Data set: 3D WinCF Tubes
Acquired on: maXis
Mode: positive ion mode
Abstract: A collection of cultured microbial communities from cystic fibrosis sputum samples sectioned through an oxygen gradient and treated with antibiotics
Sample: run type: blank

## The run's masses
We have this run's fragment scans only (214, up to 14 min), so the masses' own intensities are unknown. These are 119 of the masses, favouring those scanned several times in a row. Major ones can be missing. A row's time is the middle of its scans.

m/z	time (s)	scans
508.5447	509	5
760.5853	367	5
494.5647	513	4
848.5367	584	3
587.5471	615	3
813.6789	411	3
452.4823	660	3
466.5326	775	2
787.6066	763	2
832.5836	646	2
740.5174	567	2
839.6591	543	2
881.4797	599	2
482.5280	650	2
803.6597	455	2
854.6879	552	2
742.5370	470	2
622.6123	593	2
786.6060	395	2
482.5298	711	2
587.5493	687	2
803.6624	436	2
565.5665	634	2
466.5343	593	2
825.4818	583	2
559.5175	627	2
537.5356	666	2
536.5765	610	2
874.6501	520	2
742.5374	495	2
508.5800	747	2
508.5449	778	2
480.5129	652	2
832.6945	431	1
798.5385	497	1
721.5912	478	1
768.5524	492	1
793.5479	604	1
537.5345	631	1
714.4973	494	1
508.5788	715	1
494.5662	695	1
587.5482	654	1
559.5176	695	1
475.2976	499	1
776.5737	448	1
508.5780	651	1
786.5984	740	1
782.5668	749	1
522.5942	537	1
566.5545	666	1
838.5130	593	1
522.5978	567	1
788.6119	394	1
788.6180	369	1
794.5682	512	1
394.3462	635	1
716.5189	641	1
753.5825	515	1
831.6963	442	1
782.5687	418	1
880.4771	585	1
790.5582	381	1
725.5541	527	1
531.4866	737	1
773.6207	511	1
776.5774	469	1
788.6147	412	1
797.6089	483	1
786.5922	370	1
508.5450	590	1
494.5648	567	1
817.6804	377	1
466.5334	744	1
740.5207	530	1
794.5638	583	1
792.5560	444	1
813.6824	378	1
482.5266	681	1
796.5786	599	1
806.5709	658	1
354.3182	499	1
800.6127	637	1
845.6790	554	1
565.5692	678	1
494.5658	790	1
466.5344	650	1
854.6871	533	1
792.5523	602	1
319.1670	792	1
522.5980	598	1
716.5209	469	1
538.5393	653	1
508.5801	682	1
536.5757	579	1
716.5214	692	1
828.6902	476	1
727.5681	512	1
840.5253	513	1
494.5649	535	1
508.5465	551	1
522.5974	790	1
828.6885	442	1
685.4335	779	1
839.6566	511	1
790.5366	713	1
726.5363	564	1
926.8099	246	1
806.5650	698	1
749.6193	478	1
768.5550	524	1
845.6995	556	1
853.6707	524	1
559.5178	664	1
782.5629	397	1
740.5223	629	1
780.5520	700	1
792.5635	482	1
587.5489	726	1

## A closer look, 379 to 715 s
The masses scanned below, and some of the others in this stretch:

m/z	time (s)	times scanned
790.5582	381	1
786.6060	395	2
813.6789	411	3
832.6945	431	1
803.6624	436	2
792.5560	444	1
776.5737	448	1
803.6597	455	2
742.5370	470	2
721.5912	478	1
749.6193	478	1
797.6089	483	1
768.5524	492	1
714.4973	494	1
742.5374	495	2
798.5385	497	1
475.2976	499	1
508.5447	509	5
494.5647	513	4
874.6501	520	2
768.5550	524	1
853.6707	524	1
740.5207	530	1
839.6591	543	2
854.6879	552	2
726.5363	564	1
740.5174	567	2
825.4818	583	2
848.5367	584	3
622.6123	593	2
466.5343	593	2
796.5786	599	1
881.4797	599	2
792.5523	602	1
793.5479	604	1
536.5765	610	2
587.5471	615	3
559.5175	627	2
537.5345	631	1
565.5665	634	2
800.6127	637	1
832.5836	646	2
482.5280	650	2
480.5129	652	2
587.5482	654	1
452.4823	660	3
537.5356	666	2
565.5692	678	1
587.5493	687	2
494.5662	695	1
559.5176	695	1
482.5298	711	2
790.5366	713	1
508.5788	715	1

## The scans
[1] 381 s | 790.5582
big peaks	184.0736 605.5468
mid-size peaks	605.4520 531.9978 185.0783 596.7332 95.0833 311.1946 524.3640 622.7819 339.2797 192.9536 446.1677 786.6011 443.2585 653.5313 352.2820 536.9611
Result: Peaks explained: 653.5313 C39H73O7+, 605.5468 C39H73O4+, 605.4520 C33H66O7P+, 352.2820 C21H38NO3+, 311.1946 C14H32O5P+, 192.9536 C4H2O7P+. Level 3: PS 36:1 | C42H80NO10P | [M+H]+.

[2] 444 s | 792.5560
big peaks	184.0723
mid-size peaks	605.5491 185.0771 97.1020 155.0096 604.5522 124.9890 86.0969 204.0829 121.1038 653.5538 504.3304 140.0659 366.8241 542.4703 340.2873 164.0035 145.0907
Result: Assigned product ions: 605.5491 C39H73O4+, 155.0096 C3H8O5P+, 97.1020 C7H13+, 86.0969 C5H12N+. Best ion formula, uncertain: C45H79NO8P+. Class: Glycerophospholipids.

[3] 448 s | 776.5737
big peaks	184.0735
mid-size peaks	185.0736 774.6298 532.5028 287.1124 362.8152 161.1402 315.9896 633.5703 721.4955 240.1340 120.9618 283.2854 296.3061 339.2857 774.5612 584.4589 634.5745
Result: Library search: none. No confident formula. Low-mass fragments fit 161.1402 C6H17N4O+.

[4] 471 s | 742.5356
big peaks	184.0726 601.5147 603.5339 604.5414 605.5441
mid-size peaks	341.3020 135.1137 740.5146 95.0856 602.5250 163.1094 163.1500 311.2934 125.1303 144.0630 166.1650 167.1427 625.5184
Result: Fragment formulas: 603.5339 C39H71O4+, 601.5147 C39H69O4+, 341.3020 C21H41O3+, 95.0856 C7H11+. The ion is C41H77NO8P+. Class: Glycerophospholipids.

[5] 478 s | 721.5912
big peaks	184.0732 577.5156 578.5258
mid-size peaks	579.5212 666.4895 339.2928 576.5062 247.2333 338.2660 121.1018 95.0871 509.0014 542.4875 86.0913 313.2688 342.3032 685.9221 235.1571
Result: Tentatively the lipid PC O-31:1 (C39H78NO7P, [M+NH4]+). This scan alone may not settle the call.

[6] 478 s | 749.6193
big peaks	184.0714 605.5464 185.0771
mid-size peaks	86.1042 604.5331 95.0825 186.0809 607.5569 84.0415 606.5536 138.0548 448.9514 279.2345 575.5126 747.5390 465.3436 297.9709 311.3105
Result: Peaks explained: 606.5536 C35H77NO4P+, 575.5126 C34H72O4P+, 465.3436 C23H50N2O5P+, 138.0548 C7H8NO2+. Tentatively the lipid PC O-33:1 (C41H82NO7P, [M+NH4]+).

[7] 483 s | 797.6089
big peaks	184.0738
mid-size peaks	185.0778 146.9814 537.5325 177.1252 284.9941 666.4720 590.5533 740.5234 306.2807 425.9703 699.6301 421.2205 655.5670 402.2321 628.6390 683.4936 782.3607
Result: Best ion formula, uncertain: C43H87N2NaO7P+. This ion alone may not settle the call.

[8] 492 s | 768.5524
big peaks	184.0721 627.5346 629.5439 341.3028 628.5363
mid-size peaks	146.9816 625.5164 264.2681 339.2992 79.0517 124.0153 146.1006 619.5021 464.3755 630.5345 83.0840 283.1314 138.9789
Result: Fragments: 627.5346 C41H71O4+, 341.3028 C21H41O3+, 264.2681 C18H34N+. The ion is C43H79NO8P+. Class: Glycerophospholipids.

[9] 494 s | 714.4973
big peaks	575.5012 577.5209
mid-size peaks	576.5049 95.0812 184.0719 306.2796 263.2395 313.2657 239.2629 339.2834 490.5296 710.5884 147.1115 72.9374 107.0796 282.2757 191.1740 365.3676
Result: Best ion formula, uncertain: C37H74NNaO8P+. This ion alone may not settle the call.

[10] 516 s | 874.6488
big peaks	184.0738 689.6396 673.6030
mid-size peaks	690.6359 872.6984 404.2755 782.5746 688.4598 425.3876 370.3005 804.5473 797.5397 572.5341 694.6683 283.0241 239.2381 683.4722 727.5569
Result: Assigned ions: 694.6683 C44H88NO4+, 690.6359 C44H84NO4+, 239.2381 C16H31O+. Fragments are those of a phosphatidylserine. Mass fits PS 42:1, C48H92NO10P, as [M+H]+. Only the total of carbons and double bonds is known.

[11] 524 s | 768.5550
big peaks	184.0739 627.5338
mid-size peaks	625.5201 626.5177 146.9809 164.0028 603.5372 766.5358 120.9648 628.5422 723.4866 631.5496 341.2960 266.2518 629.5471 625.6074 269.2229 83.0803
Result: Peaks explained: 627.5338 C41H71O4+, 625.5201 C41H69O4+, 603.5372 C39H71O4+. The ion is C43H79NO8P+. Class: Glycerophospholipids.

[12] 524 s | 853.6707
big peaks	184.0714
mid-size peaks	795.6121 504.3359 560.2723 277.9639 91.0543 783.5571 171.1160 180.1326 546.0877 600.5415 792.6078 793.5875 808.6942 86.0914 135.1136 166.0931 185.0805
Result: Best ion formula, uncertain: C47H95N2NaO7P+. This scan alone may not settle the call.

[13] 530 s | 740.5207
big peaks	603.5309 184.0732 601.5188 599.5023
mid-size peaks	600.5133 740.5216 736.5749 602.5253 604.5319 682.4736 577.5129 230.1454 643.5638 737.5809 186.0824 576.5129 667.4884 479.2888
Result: Peaks explained: 603.5309 C39H71O4+, 601.5188 C39H69O4+, 599.5023 C39H67O4+. The ion is C41H75NO8P+. Class: Glycerophospholipids.

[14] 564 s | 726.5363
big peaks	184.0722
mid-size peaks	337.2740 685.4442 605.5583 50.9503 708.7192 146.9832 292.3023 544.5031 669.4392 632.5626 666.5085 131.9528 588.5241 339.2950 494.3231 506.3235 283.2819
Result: Best ion formula, uncertain: C41H77NO7P+. This scan alone may not settle the call.

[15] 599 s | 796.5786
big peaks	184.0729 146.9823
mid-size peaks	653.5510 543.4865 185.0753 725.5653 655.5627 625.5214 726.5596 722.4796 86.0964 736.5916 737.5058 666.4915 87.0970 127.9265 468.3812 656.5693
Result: Fragment formulas: 543.4865 C33H68O3P+, 146.9823 C4H4O4P+. Best ion formula, uncertain: C45H83NO8P+.

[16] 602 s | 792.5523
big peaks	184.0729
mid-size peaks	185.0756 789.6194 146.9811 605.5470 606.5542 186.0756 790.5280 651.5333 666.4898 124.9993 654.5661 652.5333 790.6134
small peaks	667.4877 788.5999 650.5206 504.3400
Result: Best ion formula, uncertain: C45H79NO8P+. Class: Glycerophospholipids.

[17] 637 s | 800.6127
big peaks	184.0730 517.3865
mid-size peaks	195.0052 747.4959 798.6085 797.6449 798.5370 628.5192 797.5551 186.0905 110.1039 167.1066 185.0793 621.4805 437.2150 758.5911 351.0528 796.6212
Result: Assigned product ions: 621.4805 C34H70O7P+, 195.0052 C5H8O6P+, 186.0905 C12H12NO+, 167.1066 C10H15O2+. Best ion formula, uncertain: C45H87NO8P+.

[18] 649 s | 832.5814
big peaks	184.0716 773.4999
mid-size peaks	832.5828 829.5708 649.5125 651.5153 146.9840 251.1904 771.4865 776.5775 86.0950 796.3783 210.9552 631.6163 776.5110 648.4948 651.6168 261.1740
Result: Best ion formula, uncertain: C48H83NO8P+.

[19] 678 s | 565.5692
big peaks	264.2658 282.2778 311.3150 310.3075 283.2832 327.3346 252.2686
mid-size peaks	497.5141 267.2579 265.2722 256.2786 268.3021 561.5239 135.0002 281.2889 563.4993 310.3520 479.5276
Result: Best ion formula, uncertain: C36H73N2O2+. This scan alone may not settle the call.

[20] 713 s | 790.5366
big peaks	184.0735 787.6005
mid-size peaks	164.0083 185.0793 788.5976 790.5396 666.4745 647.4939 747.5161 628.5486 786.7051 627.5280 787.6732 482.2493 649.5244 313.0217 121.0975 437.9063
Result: Best ion formula, uncertain: C45H77NO8P+. Class: Glycerophospholipids.

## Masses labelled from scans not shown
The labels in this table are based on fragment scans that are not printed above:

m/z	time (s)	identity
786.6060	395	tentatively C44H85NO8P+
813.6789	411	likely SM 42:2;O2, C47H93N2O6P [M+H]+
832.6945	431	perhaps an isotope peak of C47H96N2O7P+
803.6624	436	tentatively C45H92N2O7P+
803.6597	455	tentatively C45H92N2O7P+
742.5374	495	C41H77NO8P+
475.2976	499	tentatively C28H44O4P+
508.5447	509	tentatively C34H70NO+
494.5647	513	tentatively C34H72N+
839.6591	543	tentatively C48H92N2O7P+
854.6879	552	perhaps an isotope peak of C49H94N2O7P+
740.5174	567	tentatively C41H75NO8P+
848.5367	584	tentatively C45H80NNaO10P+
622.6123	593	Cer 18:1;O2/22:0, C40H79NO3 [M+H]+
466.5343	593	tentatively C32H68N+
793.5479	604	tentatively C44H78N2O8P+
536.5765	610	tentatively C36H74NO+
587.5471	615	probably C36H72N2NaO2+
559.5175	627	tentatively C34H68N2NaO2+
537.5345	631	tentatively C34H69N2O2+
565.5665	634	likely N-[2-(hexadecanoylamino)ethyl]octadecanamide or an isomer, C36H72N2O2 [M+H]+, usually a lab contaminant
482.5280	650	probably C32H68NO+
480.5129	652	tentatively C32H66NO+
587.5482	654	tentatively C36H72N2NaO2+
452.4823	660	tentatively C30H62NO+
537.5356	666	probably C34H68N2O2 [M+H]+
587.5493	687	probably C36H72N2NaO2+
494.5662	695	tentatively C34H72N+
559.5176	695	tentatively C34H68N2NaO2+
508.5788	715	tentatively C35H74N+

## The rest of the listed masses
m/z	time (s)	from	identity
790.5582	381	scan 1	PS 36:1, C42H80NO10P [M+H]+
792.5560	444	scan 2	tentatively C45H79NO8P+
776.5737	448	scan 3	unknown
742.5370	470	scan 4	C41H77NO8P+
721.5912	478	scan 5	tentatively PC O-31:1, C39H78NO7P [M+NH4]+
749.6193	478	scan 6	tentatively PC O-33:1, C41H82NO7P [M+NH4]+
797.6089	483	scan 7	tentatively C43H87N2NaO7P+
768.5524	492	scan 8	C43H79NO8P+
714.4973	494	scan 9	tentatively C37H74NNaO8P+
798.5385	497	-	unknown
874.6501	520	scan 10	PS 42:1, C48H92NO10P [M+H]+
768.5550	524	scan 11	C43H79NO8P+
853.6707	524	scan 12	tentatively C47H95N2NaO7P+
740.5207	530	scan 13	C41H75NO8P+
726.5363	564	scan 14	tentatively C41H77NO7P+
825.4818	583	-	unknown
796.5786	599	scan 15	tentatively C45H83NO8P+
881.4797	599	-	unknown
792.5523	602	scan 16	tentatively C45H79NO8P+
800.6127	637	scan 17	tentatively C45H87NO8P+
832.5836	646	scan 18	tentatively C48H83NO8P+
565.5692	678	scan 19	tentatively C36H73N2O2+
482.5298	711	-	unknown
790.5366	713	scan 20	tentatively C45H77NO8P+